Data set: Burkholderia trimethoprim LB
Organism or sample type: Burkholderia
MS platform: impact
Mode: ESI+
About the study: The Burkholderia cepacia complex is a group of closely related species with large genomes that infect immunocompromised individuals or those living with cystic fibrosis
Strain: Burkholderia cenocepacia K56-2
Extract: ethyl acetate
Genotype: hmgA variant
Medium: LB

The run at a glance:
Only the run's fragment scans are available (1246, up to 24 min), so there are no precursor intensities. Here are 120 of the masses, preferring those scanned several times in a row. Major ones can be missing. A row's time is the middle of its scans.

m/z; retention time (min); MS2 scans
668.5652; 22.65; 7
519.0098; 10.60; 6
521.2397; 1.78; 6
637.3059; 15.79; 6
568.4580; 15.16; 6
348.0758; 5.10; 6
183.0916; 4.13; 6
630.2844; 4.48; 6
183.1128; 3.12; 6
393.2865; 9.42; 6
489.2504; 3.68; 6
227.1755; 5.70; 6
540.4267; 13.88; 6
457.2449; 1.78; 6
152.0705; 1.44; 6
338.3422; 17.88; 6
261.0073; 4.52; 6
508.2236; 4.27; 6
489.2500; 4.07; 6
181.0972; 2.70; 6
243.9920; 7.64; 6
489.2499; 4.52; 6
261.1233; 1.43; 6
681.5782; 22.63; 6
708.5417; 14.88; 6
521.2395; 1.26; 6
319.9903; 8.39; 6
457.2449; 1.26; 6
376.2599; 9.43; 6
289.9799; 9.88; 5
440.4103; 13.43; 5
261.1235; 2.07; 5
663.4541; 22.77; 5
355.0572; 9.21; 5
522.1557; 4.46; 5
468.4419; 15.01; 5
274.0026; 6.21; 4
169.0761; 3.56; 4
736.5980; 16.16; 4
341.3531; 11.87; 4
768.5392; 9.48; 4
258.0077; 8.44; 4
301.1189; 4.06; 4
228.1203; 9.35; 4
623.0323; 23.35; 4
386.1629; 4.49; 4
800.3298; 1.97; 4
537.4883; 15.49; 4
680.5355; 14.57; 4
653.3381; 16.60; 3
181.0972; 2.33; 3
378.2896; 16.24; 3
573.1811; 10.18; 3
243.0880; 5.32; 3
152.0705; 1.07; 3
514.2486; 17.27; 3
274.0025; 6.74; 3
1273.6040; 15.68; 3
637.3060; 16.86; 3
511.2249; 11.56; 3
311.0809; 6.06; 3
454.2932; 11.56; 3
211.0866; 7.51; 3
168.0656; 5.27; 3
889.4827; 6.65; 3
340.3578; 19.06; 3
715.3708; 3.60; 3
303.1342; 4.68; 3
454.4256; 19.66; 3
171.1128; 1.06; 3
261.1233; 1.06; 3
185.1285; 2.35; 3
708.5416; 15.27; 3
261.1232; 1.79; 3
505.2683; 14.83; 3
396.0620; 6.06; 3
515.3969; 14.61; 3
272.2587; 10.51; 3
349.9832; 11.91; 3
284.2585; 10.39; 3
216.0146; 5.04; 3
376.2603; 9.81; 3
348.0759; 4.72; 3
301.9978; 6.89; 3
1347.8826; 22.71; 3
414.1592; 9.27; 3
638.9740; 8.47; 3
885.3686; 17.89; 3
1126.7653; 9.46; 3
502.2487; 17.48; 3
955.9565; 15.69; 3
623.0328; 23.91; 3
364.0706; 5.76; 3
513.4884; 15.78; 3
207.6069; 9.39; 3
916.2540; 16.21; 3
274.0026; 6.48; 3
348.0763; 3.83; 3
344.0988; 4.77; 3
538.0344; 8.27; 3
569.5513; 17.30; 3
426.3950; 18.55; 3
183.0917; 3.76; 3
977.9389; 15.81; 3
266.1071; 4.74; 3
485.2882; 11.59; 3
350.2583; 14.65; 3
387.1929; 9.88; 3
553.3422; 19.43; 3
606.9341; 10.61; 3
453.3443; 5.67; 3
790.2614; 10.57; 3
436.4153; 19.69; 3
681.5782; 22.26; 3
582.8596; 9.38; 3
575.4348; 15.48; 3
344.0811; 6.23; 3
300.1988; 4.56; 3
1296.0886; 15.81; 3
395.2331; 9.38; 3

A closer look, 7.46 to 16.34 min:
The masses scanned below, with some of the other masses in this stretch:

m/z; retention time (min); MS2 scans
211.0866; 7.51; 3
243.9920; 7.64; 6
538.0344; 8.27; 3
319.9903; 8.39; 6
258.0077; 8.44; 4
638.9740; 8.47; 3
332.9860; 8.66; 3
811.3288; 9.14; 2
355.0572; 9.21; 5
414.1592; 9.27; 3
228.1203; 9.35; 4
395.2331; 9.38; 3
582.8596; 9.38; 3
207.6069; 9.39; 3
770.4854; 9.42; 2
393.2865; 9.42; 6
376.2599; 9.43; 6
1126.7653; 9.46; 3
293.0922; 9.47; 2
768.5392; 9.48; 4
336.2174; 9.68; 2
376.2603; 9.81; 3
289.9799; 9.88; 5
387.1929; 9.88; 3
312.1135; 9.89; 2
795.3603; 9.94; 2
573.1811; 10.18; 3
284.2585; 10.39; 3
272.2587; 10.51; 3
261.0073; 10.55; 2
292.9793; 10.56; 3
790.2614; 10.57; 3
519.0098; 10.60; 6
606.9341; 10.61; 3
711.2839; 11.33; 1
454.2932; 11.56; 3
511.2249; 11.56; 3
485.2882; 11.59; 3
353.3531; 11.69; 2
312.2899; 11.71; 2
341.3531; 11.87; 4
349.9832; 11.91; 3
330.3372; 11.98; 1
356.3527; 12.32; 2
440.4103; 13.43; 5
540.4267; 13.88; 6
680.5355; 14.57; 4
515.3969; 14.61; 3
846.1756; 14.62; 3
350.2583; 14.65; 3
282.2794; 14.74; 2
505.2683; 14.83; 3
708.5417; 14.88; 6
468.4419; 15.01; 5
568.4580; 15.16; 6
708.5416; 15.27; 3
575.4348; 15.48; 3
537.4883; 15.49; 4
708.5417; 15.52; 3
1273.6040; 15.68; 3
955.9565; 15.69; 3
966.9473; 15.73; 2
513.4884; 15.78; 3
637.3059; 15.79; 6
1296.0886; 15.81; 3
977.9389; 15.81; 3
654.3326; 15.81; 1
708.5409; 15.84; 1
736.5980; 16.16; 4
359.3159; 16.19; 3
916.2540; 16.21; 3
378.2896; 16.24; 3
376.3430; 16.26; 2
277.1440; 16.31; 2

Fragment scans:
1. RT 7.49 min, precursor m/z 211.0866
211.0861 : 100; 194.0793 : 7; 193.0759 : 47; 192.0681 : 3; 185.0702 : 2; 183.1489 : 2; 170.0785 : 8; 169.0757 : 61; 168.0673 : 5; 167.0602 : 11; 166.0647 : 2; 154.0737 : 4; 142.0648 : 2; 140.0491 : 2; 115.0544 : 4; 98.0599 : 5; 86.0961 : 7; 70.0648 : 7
Tentative: 1-acetyl beta carboline (C13H10N2O, [M+H]+), CC(=O)c1nccc2c1[nH]c1ccccc12, or a close isomer. Belongs to Harmala alkaloids.
Annotated peaks:
m/z 211.0861 C13H11N2O+ precursor
m/z 193.0759 C13H9N2+ (loss of H2O)
m/z 185.0702 C11H9N2O+ (loss of C2H2)
m/z 169.0757 C11H9N2+ (loss of C2H2O)
m/z 167.0602 C11H7N2+ (loss of C2H4O)
m/z 166.0647 C12H8N+ (loss of CH3NO)

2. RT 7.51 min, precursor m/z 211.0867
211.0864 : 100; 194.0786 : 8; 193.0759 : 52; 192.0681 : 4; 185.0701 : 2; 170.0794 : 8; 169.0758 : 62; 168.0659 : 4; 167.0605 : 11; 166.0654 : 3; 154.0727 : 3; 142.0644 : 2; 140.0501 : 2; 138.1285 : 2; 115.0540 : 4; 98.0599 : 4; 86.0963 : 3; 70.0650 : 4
Formula C13H10N2O, ion [M+H]+. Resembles 1-acetyl beta carboline (CC(=O)c1nccc2c1[nH]c1ccccc12) but not peak for peak; possibly an isomer.
Annotated peaks:
m/z 211.0864 C13H11N2O+ precursor
m/z 193.0759 C13H9N2+ (loss of H2O)
m/z 185.0701 C11H9N2O+ (loss of C2H2)
m/z 169.0758 C11H9N2+ (loss of C2H2O)
m/z 167.0605 C11H7N2+ (loss of C2H4O)
m/z 166.0654 C12H8N+ (loss of CH3NO)

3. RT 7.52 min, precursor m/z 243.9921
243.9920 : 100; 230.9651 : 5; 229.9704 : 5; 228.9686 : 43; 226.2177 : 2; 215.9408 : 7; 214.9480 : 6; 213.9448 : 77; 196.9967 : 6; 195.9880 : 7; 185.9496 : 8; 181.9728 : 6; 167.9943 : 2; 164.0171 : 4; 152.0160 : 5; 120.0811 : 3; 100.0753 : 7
Ion C9H10NOS3+, likely [M+H]+ of C9H9NOS3; structure open.
Structure candidates for C9H9NOS3 [M+H]+, most likely first:
CSc1nc2ccc(O)c(SC)c2s1 (in silico) (8%)
CSc1cc(O)c2nc(SC)sc2c1 (in silico) (5%)
CSc1nc2c(SC)cc(O)cc2s1 (in silico) (3%)
not listed (84%)
Annotated peaks:
m/z 243.9920 C9H10NOS3+ precursor
m/z 228.9686 C8H7NOS3+•
m/z 213.9448 C7H4NOS3+ (loss of C2H6)
m/z 195.9880 C8H6NOS2+ (loss of CH4S)
m/z 185.9496 C6H4NS3+ (loss of C3H6O)
m/z 181.9728 C7H4NOS2+ (loss of C2H6S)
m/z 164.0171 C8H6NOS+ (loss of CH4S2)
m/z 152.0160 C7H6NOS+ (loss of C2H4S2)
m/z 120.0811 C8H10N+

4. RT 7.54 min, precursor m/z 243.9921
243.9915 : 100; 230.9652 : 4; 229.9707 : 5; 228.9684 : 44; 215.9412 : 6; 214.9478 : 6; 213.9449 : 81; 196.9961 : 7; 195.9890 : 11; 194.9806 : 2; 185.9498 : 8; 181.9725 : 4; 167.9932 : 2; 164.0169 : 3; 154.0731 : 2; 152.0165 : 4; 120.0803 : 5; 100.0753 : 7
Ion C9H10NOS3+, likely [M+H]+ of C9H9NOS3; structure open.
Structure candidates for C9H9NOS3 [M+H]+, most likely first:
CSc1nc2ccc(O)c(SC)c2s1 (in silico) (8%)
CSc1cc(O)c2nc(SC)sc2c1 (in silico) (5%)
CSc1nc2c(SC)cc(O)cc2s1 (in silico) (3%)
not listed (84%)
Annotated peaks:
m/z 243.9915 C9H10NOS3+ precursor
m/z 228.9684 C8H7NOS3+•
m/z 213.9449 C7H4NOS3+ (loss of C2H6)
m/z 195.9890 C8H6NOS2+ (loss of CH4S)
m/z 185.9498 C6H4NS3+ (loss of C3H6O)
m/z 181.9725 C7H4NOS2+ (loss of C2H6S)
m/z 164.0169 C8H6NOS+ (loss of CH4S2)
m/z 152.0165 C7H6NOS+ (loss of C2H4S2)
m/z 120.0803 C8H10N+

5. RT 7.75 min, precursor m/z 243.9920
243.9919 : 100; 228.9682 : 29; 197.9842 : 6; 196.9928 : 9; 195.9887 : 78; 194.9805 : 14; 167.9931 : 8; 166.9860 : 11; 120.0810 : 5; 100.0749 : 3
Ion C9H10NOS3+, likely [M+H]+ of C9H9NOS3; structure open.
Structure candidates for C9H9NOS3 [M+H]+, most likely first:
CSc1c(O)cc2scnc2c1SC (in silico) (7%)
CSc1nc2ccc(O)c(SC)c2s1 (in silico) (4%)
not listed (89%)
Annotated peaks:
m/z 243.9919 C9H10NOS3+ precursor
m/z 228.9682 C8H7NOS3+•
m/z 195.9887 C8H6NOS2+ (loss of CH4S)
m/z 194.9805 C8H5NOS2+•
m/z 167.9931 C7H6NS2+ (loss of C2H4OS)
m/z 166.9860 C7H5NS2+•
m/z 120.0810 C8H10N+

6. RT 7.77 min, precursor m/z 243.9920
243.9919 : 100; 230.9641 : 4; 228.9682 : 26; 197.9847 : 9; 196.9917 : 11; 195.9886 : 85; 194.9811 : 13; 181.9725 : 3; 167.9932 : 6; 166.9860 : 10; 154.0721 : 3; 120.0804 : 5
Ion C9H10NOS3+, likely [M+H]+ of C9H9NOS3; structure open. Class: Benzothiazoles.
Structure candidates for C9H9NOS3 [M+H]+, most likely first:
CSc1c(O)cc2scnc2c1SC (in silico) (7%)
CSc1nc2ccc(O)c(SC)c2s1 (in silico) (4%)
not listed (89%)
Annotated peaks:
m/z 243.9919 C9H10NOS3+ precursor
m/z 228.9682 C8H7NOS3+•
m/z 195.9886 C8H6NOS2+ (loss of CH4S)
m/z 194.9811 C8H5NOS2+•
m/z 167.9932 C7H6NS2+ (loss of C2H4OS)
m/z 166.9860 C7H5NS2+•
m/z 120.0804 C8H10N+

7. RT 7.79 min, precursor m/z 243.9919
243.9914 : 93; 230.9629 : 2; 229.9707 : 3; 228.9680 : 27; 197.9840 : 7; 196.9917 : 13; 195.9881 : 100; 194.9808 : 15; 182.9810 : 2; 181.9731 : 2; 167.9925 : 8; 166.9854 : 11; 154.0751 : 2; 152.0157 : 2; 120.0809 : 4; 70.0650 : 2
Ion C9H10NOS3+, likely [M+H]+ of C9H9NOS3; structure open. Class: Benzothiazoles.
Structure candidates for C9H9NOS3 [M+H]+, most likely first:
CSc1c(O)cc2scnc2c1SC (in silico) (7%)
CSc1nc2ccc(O)c(SC)c2s1 (in silico) (4%)
not listed (89%)
Annotated peaks:
m/z 243.9914 C9H10NOS3+ precursor
m/z 228.9680 C8H7NOS3+•
m/z 195.9881 C8H6NOS2+ (loss of CH4S)
m/z 194.9808 C8H5NOS2+•
m/z 167.9925 C7H6NS2+ (loss of C2H4OS)
m/z 166.9854 C7H5NS2+•

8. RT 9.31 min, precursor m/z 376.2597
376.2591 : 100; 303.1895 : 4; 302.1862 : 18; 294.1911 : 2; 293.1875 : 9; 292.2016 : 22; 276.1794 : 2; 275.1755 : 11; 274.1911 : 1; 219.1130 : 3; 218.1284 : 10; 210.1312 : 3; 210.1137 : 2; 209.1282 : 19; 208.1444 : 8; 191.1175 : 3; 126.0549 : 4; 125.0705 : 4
Composition C21H34N3O3+; not identified further.
Annotated peaks:
m/z 376.2591 C21H34N3O3+ precursor
m/z 302.1862 C17H24N3O2+ (loss of C4H10O)
m/z 293.1875 C19H23N3+•
m/z 292.2016 C16H26N3O2+ (loss of C5H8O)
m/z 275.1755 C16H23N2O2+
m/z 274.1911 C16H24N3O+
m/z 219.1130 C12H15N2O2+
m/z 218.1284 C12H16N3O+
m/z 209.1282 C11H17N2O2+
m/z 208.1444 C11H18N3O+
m/z 191.1175 C11H15N2O+
m/z 126.0549 C6H8NO2+
m/z 125.0705 C6H9N2O+

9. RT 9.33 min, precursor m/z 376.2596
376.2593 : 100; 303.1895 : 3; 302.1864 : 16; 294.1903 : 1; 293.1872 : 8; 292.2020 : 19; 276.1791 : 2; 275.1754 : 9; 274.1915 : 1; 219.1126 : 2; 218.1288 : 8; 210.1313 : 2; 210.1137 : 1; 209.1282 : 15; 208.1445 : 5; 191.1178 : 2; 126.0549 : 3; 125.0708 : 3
Composition C21H34N3O3+; not identified further. Class: Benzene and substituted derivatives.
Annotated peaks:
m/z 376.2593 C21H34N3O3+ precursor
m/z 302.1864 C17H24N3O2+ (loss of C4H10O)
m/z 292.2020 C16H26N3O2+ (loss of C5H8O)
m/z 275.1754 C16H23N2O2+
m/z 274.1915 C16H24N3O+
m/z 219.1126 C12H15N2O2+
m/z 218.1288 C12H16N3O+
m/z 209.1282 C11H17N2O2+
m/z 208.1445 C11H18N3O+
m/z 191.1178 C11H15N2O+
m/z 126.0549 C6H8NO2+
m/z 125.0708 C6H9N2O+

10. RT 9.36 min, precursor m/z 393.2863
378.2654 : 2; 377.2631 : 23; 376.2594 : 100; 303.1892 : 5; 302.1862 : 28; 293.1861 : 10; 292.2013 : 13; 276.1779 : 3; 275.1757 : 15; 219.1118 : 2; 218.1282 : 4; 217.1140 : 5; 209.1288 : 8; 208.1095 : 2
Composition C21H37N4O3+; not identified further. Class: Benzene and substituted derivatives.
Annotated peaks:
m/z 376.2594 C21H34N3O3+ (loss of NH3)
m/z 302.1862 C19H26O3+•
m/z 293.1861 C16H25N2O3+
m/z 292.2013 C16H26N3O2+
m/z 275.1757 C16H23N2O2+
m/z 218.1282 C12H16N3O+
m/z 209.1288 C11H17N2O2+

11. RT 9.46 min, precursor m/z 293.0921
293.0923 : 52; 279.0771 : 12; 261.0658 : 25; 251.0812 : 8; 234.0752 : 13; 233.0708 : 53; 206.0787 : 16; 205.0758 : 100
Ion C17H13N2O3+, likely [M+H]+ of C17H12N2O3; structure open.
Structure candidates for C17H12N2O3 [M+H]+, most likely first:
Phaitanthrin e, COC(=O)c1c2ccccc2n2c(=O)c3ccccc3[nH]c12 (8%)
COC(=O)c1cc(O)c2nccc3c2c1Nc1ccccc1-3 (in silico) (7%)
COC(=O)c1cccc2c1[nH]c1c(=O)c3ccccc3[nH]c12 (6%)
methyl 1-(furan-3-yl)-9H-pyrido[3,4-b]indole-3-carboxylate, COC(=O)c1cc2c([nH]c3ccccc32)c(-c2ccoc2)n1 (4%)
not listed (75%)
Annotated peaks:
m/z 293.0923 C17H13N2O3+ precursor
m/z 261.0658 C16H9N2O2+ (loss of CH4O)
m/z 251.0812 C15H11N2O2+ (loss of C2H2O)
m/z 233.0708 C15H9N2O+ (loss of C2H4O2)
m/z 205.0758 C14H9N2+ (loss of C3H4O3)

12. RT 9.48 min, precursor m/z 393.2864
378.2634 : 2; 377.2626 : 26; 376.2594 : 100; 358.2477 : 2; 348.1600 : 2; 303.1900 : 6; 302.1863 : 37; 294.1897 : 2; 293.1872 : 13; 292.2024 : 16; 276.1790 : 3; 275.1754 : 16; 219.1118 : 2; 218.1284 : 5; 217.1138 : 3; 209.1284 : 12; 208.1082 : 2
Composition C21H37N4O3+; not identified further. Class: Benzene and substituted derivatives.
Annotated peaks:
m/z 376.2594 C21H34N3O3+ (loss of NH3)
m/z 302.1863 C19H26O3+•
m/z 292.2024 C16H26N3O2+
m/z 275.1754 C16H23N2O2+
m/z 218.1284 C12H16N3O+
m/z 209.1284 C11H17N2O2+

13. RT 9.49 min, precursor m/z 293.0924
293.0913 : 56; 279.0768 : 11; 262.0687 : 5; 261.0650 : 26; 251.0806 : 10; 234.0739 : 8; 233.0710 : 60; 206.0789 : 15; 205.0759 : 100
Ion C17H13N2O3+, likely [M+H]+ of C17H12N2O3; structure open.
Structure candidates for C17H12N2O3 [M+H]+, most likely first:
Phaitanthrin e, COC(=O)c1c2ccccc2n2c(=O)c3ccccc3[nH]c12 (8%)
COC(=O)c1cc(O)c2nccc3c2c1Nc1ccccc1-3 (in silico) (7%)
COC(=O)c1cccc2c1[nH]c1c(=O)c3ccccc3[nH]c12 (6%)
methyl 1-(furan-3-yl)-9H-pyrido[3,4-b]indole-3-carboxylate, COC(=O)c1cc2c([nH]c3ccccc32)c(-c2ccoc2)n1 (4%)
not listed (75%)
Annotated peaks:
m/z 293.0913 C17H13N2O3+ precursor
m/z 279.0768 C16H11N2O3+ (loss of CH2)
m/z 261.0650 C16H9N2O2+ (loss of CH4O)
m/z 251.0806 C15H11N2O2+ (loss of C2H2O)
m/z 233.0710 C15H9N2O+ (loss of C2H4O2)
m/z 205.0759 C14H9N2+ (loss of C3H4O3)

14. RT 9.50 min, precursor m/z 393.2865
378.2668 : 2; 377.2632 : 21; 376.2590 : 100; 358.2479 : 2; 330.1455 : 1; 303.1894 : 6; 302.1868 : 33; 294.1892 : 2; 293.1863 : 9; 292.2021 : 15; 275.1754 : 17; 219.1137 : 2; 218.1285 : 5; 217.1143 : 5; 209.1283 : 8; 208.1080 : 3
Composition C21H37N4O3+; not identified further. Class: Benzene and substituted derivatives.
Annotated peaks:
m/z 376.2590 C21H34N3O3+ (loss of NH3)
m/z 302.1868 C19H26O3+•
m/z 293.1863 C16H25N2O3+
m/z 292.2021 C16H26N3O2+
m/z 275.1754 C16H23N2O2+
m/z 218.1285 C12H16N3O+
m/z 209.1283 C11H17N2O2+

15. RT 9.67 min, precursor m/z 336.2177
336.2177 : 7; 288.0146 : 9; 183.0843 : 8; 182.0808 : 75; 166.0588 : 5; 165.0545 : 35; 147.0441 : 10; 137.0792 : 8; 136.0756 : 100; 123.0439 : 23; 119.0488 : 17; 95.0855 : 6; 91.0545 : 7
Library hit: C10:0 N-Acyl Tyrosine; C19H29NO4; [M+H]+; OC(=O)C(Cc1ccc(O)cc1)NC(=O)CCCCCCCCC. A positional isomer or stereoisomer could give the same spectrum. Belongs to Carboxylic acids and derivatives.
Annotated peaks:
m/z 336.2177 C19H30NO4+ precursor
m/z 182.0808 C9H12NO3+ from *NC(Cc1ccc(O)cc1)C(=O)O
m/z 165.0545 C9H9O3+ from *C(Cc1ccc(O)cc1)C(=O)O
m/z 147.0441 C9H7O2+
m/z 136.0756 C8H10NO+ tyrosine immonium
m/z 123.0439 C7H7O2+
m/z 119.0488 C8H7O+
m/z 95.0855 C7H11+
m/z 91.0545 C7H7+ benzyl/tropylium

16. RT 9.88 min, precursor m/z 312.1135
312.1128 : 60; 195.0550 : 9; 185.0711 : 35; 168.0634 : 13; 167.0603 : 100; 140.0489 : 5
Ion C20H14N3O+, likely [M+H]+ of C20H13N3O; structure open.
Structure candidates for C20H13N3O [M+H]+, most likely first:
(1H-Indol-3-yl)(9H-pyrido[3,4-b]indol-1-yl)methanone, O=C(c1c[nH]c2ccccc12)c1nccc2c1[nH]c1ccccc12 (50%)
Marinoquinoline F, O=C(c1c[nH]c2ccccc12)c1nc2ccccc2c2cc[nH]c12 (12%)
not listed (38%)
Annotated peaks:
m/z 312.1128 C20H14N3O+ precursor
m/z 195.0550 C12H7N2O+
m/z 185.0711 C11H9N2O+
m/z 167.0603 C11H7N2+
m/z 140.0489 C10H6N+

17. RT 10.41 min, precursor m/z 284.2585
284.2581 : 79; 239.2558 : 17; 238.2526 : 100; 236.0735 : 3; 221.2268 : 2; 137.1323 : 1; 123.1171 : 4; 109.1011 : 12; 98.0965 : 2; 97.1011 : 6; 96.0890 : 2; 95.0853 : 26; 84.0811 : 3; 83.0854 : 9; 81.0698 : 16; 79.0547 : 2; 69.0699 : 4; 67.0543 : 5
Ion C17H34NO2+, likely [M+H]+ of C17H33NO2; structure open.
Structure candidates for C17H33NO2 [M+H]+, most likely first:
CCCCCCCCCCCC1CCCC(C(=O)O)N1 (in silico) (9%)
CCCCCCC=CCCCCCCCC(N)C(=O)O (in silico) (8%)
5-dodecylpyrrolidine-2-carboxylic acid, CCCCCCCCCCCCC1CCC(C(=O)O)N1 (8%)
not listed (75%)
Annotated peaks:
m/z 284.2581 C17H34NO2+ precursor
m/z 238.2526 C16H32N+ (loss of CH2O2)
m/z 123.1171 C9H15+
m/z 109.1011 C8H13+
m/z 97.1011 C7H13+
m/z 95.0853 C7H11+
m/z 83.0854 C6H11+
m/z 81.0698 C6H9+
m/z 69.0699 C5H9+
m/z 67.0543 C5H7+

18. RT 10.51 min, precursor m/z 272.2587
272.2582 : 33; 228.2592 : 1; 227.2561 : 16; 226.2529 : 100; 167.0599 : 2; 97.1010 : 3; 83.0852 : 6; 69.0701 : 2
Composition C16H34NO2+; not identified further. Class: Carboxylic acids and derivatives.
Annotated peaks:
m/z 272.2582 C16H34NO2+ precursor
m/z 226.2529 C15H32N+ (loss of CH2O2)
m/z 83.0852 C6H11+

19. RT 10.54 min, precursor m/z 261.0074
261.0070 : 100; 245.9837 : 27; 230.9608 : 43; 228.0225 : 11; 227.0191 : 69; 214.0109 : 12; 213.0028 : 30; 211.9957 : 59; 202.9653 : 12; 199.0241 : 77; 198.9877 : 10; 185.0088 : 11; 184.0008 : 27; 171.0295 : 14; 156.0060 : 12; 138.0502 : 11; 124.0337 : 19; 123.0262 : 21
Ion C10H13O2S3+, likely [M+H]+ of C10H12O2S3; structure open. Class: Organooxygen compounds.
Annotated peaks:
m/z 261.0070 C10H13O2S3+ precursor
m/z 245.9837 C9H10O2S3+•
m/z 230.9608 C8H7O2S3+ (loss of C2H6)
m/z 227.0191 C10H11O2S2+ (loss of H2S)
m/z 214.0109 C9H10O2S2+•
m/z 213.0028 C9H9O2S2+ (loss of CH4S)
m/z 211.9957 C9H8O2S2+•
m/z 202.9653 C7H7OS3+ (loss of C3H6O)
m/z 199.0241 C9H11OS2+ (loss of CH2OS)
m/z 198.9877 C8H7O2S2+ (loss of C2H6S)
m/z 185.0088 C8H9OS2+ (loss of C2H4OS)
m/z 184.0008 C8H8OS2+•
m/z 171.0295 C8H11S2+ (loss of C2H2O2S)
m/z 156.0060 C7H8S2+•
m/z 138.0502 C8H10S+•
m/z 124.0337 C7H8S+•
m/z 123.0262 C7H7S+

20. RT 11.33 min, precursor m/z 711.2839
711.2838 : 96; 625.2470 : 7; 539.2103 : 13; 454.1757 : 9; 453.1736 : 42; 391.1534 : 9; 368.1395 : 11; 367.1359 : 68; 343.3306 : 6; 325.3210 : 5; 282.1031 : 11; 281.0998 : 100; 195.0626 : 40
Composition C32H48NaO16+; not identified further.
Annotated peaks:
m/z 711.2838 C32H48NaO16+ precursor
m/z 391.1534 C24H23O5+
m/z 367.1359 C16H24NaO8+
m/z 281.0998 C12H18NaO6+
m/z 195.0626 C8H12NaO4+

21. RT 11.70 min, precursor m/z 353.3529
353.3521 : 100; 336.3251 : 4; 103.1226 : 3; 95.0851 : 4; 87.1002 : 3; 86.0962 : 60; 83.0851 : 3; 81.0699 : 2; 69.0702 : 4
Ion C22H45N2O+, likely [M+H]+ of C22H44N2O; structure open.
Annotated peaks:
m/z 353.3521 C22H45N2O+ precursor
m/z 336.3251 C22H42NO+ (loss of NH3)
m/z 103.1226 C5H15N2+
m/z 95.0851 C7H11+
m/z 86.0962 C5H12N+
m/z 83.0851 C6H11+
m/z 69.0702 C5H9+

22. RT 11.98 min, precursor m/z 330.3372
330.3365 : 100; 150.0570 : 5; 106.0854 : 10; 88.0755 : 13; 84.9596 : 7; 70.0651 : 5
Ion C20H44NO2+, likely [M+H]+ of C20H43NO2; structure open.
Structure candidates, most likely first:
2-[hexadecyl(2-hydroxyethyl)amino]ethanol, CCCCCCCCCCCCCCCCN(CCO)CCO as [M+H]+ (33%)
eicosanoate, CCCCCCCCCCCCCCCCCCCC(=O)O as [M+NH4]+ (9%)
not listed (58%)
Annotated peaks:
m/z 330.3365 C20H44NO2+ precursor
m/z 106.0854 C4H12NO2+
m/z 88.0755 C4H10NO+
m/z 70.0651 C4H8N+

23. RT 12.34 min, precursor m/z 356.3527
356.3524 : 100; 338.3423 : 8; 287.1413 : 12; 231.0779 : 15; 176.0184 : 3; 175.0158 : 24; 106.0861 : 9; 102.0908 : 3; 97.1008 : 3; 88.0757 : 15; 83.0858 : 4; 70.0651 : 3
Composition C22H46NO2+; not identified further. This scan alone may not settle the call.

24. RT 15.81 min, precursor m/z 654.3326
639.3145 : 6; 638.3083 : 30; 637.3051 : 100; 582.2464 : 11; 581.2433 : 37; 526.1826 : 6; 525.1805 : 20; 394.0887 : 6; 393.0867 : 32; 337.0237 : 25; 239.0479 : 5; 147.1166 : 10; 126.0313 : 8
[M+NH4]+ of C33H50O8P2; best candidate, uncertain: CC(C)(C)c1ccc(OP2(=O)OCC3(CO2)COP(=O)(Oc2ccc(C(C)(C)C)cc2C(C)(C)C)OC3)c(C(C)(C)C)c1. This scan alone may not settle the call.
Structure candidates for C33H50O8P2 [M+NH4]+, most likely first:
CC(C)(C)c1ccc(OP2(=O)OCC3(CO2)COP(=O)(Oc2ccc(C(C)(C)C)cc2C(C)(C)C)OC3)c(C(C)(C)C)c1 (57%)
not listed (43%)
Annotated peaks:
m/z 637.3051 C33H51O8P2+ (loss of NH3)
m/z 581.2433 C29H43O8P2+ (loss of C4H11N)
m/z 525.1805 C25H35O8P2+
m/z 393.0867 C15H23O8P2+
m/z 337.0237 C11H15O8P2+
m/z 147.1166 C11H15+

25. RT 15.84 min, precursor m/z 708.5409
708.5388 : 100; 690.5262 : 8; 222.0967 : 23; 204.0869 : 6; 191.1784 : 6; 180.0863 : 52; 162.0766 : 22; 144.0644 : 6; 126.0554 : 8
[M+H]+ of C41H73NO8; best candidate, uncertain: Bacteriohopanetetrol carbapseudopentose ether, CC(CCC(O)C(O)C(O)COC1C(N)C(O)C(O)C1(O)CO)C1CCC2(C)C1CCC1(C)C2CCC2C3(C)CCCC(C)(C)C3CCC21C. Class: Prenol lipids.
Structure candidates for C41H73NO8 [M+H]+, most likely first:
Bacteriohopanetetrol carbapseudopentose ether, CC(CCC(O)C(O)C(O)COC1C(N)C(O)C(O)C1(O)CO)C1CCC2(C)C1CCC1(C)C2CCC2C3(C)CCCC(C)(C)C3CCC21C (56%)
Bacteriohopanetetrol glucosamine, CC(CCC(O)C(O)C(O)COC1OC(CO)C(O)C(O)C1N)C1CCC2(C)C1CCC1(C)C2CCC2C3(C)CCCC(C)(C)C3CCC21C (4%)
not listed (40%)
Annotated peaks:
m/z 708.5388 C41H74NO8+ precursor
m/z 222.0967 C8H16NO6+
m/z 204.0869 C8H14NO5+
m/z 191.1784 C14H23+
m/z 180.0863 C6H14NO5+
m/z 162.0766 C6H12NO4+
m/z 144.0644 C6H10NO3+
m/z 126.0554 C6H8NO2+

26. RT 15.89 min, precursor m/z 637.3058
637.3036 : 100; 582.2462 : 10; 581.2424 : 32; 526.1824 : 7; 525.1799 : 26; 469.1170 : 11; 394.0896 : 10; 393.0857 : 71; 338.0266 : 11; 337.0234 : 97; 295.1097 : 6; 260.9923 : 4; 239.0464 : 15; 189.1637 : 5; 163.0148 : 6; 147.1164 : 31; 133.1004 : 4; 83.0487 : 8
Comes out with scan 24, and together they fit one molecule, C33H50O8P2, as [M+NH4]+ there and [M+H]+ here. So this ion is probably C33H51O8P2+.
Structure candidates for C33H50O8P2 [M+H]+, most likely first:
CC(C)(C)c1ccc(OP2(=O)OCC3(CO2)COP(=O)(Oc2ccc(C(C)(C)C)cc2C(C)(C)C)OC3)c(C(C)(C)C)c1 (47%)
not listed (53%)
Annotated peaks:
m/z 637.3036 C33H51O8P2+ precursor
m/z 581.2424 C29H43O8P2+ (loss of C4H8)
m/z 525.1799 C25H35O8P2+
m/z 469.1170 C21H27O8P2+
m/z 393.0857 C15H23O8P2+
m/z 337.0234 C11H15O8P2+
m/z 295.1097 C15H20O4P+
m/z 260.9923 C5H11O8P2+
m/z 239.0464 C11H12O4P+
m/z 189.1637 C14H21+
m/z 163.0148 C5H8O4P+
m/z 147.1164 C11H15+
m/z 133.1004 C10H13+
m/z 83.0487 C5H7O+

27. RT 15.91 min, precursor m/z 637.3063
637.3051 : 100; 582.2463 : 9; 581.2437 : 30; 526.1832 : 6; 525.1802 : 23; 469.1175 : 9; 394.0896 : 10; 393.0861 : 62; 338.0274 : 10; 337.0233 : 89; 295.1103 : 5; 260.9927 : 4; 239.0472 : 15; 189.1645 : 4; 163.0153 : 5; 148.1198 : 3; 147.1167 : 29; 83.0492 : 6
Elutes with scan 24, and the two masses fit one molecule, C33H50O8P2, as [M+NH4]+ there and [M+H]+ here. So this ion is probably C33H51O8P2+.
Structure candidates for C33H50O8P2 [M+H]+, most likely first:
CC(C)(C)c1ccc(OP2(=O)OCC3(CO2)COP(=O)(Oc2ccc(C(C)(C)C)cc2C(C)(C)C)OC3)c(C(C)(C)C)c1 (47%)
not listed (53%)
Annotated peaks:
m/z 637.3051 C33H51O8P2+ precursor
m/z 581.2437 C29H43O8P2+ (loss of C4H8)
m/z 525.1802 C25H35O8P2+
m/z 469.1175 C21H27O8P2+
m/z 393.0861 C15H23O8P2+
m/z 337.0233 C11H15O8P2+
m/z 260.9927 C5H11O8P2+
m/z 239.0472 C11H12O4P+
m/z 163.0153 C5H8O4P+
m/z 147.1167 C11H15+
m/z 83.0492 C5H7O+

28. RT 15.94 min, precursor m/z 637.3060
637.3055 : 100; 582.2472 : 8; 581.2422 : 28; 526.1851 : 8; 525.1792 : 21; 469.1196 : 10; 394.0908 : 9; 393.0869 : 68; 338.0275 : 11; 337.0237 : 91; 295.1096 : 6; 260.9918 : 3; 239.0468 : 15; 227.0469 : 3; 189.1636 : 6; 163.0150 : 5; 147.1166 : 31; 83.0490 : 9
Comes out with scan 24, and together they fit one molecule, C33H50O8P2, as [M+NH4]+ there and [M+H]+ here. So this ion is probably C33H51O8P2+.
Structure candidates for C33H50O8P2 [M+H]+, most likely first:
CC(C)(C)c1ccc(OP2(=O)OCC3(CO2)COP(=O)(Oc2ccc(C(C)(C)C)cc2C(C)(C)C)OC3)c(C(C)(C)C)c1 (48%)
not listed (52%)
Annotated peaks:
m/z 637.3055 C33H51O8P2+ precursor
m/z 581.2422 C29H43O8P2+ (loss of C4H8)
m/z 525.1792 C25H35O8P2+
m/z 393.0869 C15H23O8P2+
m/z 337.0237 C11H15O8P2+
m/z 295.1096 C15H20O4P+
m/z 239.0468 C11H12O4P+
m/z 189.1636 C14H21+
m/z 163.0150 C5H8O4P+
m/z 147.1166 C11H15+
m/z 83.0490 C5H7O+

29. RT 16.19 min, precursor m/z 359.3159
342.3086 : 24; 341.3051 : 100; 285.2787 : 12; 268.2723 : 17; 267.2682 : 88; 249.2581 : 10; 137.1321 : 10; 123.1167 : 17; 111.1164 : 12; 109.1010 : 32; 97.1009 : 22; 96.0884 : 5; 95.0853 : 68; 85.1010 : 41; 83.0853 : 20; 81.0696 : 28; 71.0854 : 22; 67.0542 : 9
C21H42O4, seen as [M+H]+: MG 18:0. The spectrum gives chain length, not branching or attachment site.
Annotated peaks:
m/z 341.3051 C21H41O3+ (loss of H2O)
m/z 285.2787 C18H37O2+ (loss of C3H6O2)
m/z 267.2682 C18H35O+ (loss of C3H8O3)
m/z 249.2581 C18H33+
m/z 137.1321 C10H17+
m/z 123.1167 C9H15+
m/z 111.1164 C8H15+
m/z 109.1010 C8H13+
m/z 97.1009 C7H13+
m/z 95.0853 C7H11+
m/z 85.1010 C6H13+
m/z 83.0853 C6H11+
m/z 81.0696 C6H9+
m/z 71.0854 C5H11+
m/z 67.0542 C5H7+

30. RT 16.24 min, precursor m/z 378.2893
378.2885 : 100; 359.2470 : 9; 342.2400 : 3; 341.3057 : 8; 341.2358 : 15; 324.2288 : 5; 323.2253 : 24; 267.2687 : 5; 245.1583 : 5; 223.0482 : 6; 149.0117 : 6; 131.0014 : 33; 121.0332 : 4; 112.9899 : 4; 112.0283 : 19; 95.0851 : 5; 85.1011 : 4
Low-mass fragments fit 95.0851 C7H11+, 85.1011 C6H13+.

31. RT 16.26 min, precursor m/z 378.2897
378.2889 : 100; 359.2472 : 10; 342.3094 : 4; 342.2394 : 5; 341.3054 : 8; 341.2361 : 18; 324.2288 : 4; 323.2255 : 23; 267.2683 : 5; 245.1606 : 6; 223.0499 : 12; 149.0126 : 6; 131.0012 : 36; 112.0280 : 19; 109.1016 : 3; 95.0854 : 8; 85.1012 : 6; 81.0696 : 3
Low-mass fragments fit 95.0854 C7H11+, 85.1012 C6H13+, 81.0696 C6H9+.

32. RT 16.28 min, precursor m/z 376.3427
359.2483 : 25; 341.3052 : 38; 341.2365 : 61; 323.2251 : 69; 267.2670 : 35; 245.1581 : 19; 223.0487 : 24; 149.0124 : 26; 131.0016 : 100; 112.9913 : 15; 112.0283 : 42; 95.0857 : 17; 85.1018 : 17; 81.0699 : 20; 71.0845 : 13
Comes out with scan 29, and the two masses fit one molecule, C21H42O4, as [M+H]+ there and [M+NH4]+ here. That would make the ion C21H46NO4+.

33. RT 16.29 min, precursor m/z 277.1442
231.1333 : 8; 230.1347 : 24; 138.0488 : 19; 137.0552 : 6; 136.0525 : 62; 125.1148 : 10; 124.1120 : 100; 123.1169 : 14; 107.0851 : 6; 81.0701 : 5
Low-mass fragments fit 124.1120 C8H14N+, 123.1169 C9H15+, 107.0851 C8H11+.

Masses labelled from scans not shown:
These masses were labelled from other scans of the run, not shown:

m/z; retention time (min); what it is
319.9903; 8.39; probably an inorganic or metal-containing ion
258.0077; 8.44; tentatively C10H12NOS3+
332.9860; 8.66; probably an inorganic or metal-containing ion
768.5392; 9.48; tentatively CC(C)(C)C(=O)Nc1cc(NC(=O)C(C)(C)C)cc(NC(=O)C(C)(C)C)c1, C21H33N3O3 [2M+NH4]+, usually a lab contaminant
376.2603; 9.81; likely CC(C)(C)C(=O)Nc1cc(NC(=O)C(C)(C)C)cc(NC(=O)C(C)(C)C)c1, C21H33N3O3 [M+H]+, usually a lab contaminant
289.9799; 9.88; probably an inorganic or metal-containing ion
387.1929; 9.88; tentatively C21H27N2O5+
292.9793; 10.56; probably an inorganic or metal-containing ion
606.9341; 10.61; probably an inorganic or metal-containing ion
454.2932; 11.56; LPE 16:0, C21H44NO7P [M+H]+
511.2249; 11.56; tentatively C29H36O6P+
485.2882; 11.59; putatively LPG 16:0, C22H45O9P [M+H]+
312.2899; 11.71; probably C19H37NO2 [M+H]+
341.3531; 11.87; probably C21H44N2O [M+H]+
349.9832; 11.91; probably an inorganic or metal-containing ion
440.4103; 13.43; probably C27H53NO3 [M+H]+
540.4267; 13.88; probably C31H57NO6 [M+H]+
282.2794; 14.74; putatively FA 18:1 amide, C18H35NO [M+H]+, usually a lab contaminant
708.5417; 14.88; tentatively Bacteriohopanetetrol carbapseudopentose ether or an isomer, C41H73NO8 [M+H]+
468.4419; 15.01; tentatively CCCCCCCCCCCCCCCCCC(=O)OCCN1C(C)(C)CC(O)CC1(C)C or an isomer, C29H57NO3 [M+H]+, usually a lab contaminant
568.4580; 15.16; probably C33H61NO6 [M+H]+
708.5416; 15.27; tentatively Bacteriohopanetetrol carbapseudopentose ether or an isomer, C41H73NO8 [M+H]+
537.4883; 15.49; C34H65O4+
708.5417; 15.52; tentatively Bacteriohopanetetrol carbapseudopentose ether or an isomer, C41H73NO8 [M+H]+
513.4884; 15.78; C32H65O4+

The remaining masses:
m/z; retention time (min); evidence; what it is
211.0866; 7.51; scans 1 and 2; tentatively 1-acetyl beta carboline or an isomer, C13H10N2O [M+H]+
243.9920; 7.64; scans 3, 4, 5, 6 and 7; probably C9H9NOS3 [M+H]+
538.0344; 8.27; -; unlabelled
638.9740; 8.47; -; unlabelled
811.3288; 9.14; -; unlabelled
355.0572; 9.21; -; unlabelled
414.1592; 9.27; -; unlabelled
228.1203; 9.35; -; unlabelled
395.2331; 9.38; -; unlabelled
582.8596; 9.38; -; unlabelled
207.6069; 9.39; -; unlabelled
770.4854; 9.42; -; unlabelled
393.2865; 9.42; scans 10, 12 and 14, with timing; probably [M+NH4]+ of the molecule that gives 768.5392 (C21H33N3O3), usually a lab contaminant
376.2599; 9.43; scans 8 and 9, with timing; probably [M+H]+ of the molecule that gives 768.5392 (C21H33N3O3), usually a lab contaminant
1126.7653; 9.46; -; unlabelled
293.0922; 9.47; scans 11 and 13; probably C17H12N2O3 [M+H]+
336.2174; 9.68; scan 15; putatively C10:0 N-Acyl Tyrosine, C19H29NO4 [M+H]+
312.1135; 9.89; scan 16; probably C20H13N3O [M+H]+
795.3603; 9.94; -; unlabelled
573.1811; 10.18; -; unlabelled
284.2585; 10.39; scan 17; probably C17H33NO2 [M+H]+
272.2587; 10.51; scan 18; C16H34NO2+
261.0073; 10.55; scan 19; probably C10H12O2S3 [M+H]+
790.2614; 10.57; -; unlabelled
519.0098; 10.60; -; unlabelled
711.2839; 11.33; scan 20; C32H48NaO16+
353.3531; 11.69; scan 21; probably C22H44N2O [M+H]+
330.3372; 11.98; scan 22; probably C20H43NO2 [M+H]+
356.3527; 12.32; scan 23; probably C22H46NO2+
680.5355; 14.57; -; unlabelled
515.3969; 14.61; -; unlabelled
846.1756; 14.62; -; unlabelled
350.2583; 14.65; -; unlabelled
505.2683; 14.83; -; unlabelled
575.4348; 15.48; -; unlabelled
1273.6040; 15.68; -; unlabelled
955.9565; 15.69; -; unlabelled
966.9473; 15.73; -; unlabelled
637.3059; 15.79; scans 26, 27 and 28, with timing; probably [M+H]+ of the molecule that gives 654.3326 (C33H50O8P2), usually a lab contaminant
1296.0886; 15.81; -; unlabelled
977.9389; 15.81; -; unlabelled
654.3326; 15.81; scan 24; tentatively CC(C)(C)c1ccc(OP2(=O)OCC3(CO2)COP(=O)(Oc2ccc(C(C)(C)C)cc2C(C)(C)C)OC3)c(C(C)(C)C)c1, C33H50O8P2 [M+NH4]+, usually a lab contaminant
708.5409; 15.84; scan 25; tentatively Bacteriohopanetetrol carbapseudopentose ether, C41H73NO8 [M+H]+
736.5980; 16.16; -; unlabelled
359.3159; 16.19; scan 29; putatively MG 18:0, C21H42O4 [M+H]+
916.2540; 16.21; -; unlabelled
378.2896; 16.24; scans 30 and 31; unlabelled
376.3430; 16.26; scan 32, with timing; probably [M+NH4]+ of the molecule that gives 359.3159 (putatively MG 18:0)
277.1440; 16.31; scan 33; unlabelled

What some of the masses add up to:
- At 9.48 min, 3 masses probably come from one molecule, tentatively CC(C)(C)C(=O)Nc1cc(NC(=O)C(C)(C)C)cc(NC(=O)C(C)(C)C)c1 (C21H33N3O3), usually a lab contaminant: 768.5392 [2M+NH4]+, 376.2599 [M+H]+ and 393.2865 [M+NH4]+.
- At 15.81 min, 2 masses probably come from one molecule, tentatively CC(C)(C)c1ccc(OP2(=O)OCC3(CO2)COP(=O)(Oc2ccc(C(C)(C)C)cc2C(C)(C)C)OC3)c(C(C)(C)C)c1 (C33H50O8P2), usually a lab contaminant: 654.3326 [M+NH4]+ and 637.3059 [M+H]+.
- At 16.19 min, 2 masses probably come from one molecule, putatively MG 18:0 (C21H42O4): 359.3159 [M+H]+ and 376.3430 [M+NH4]+.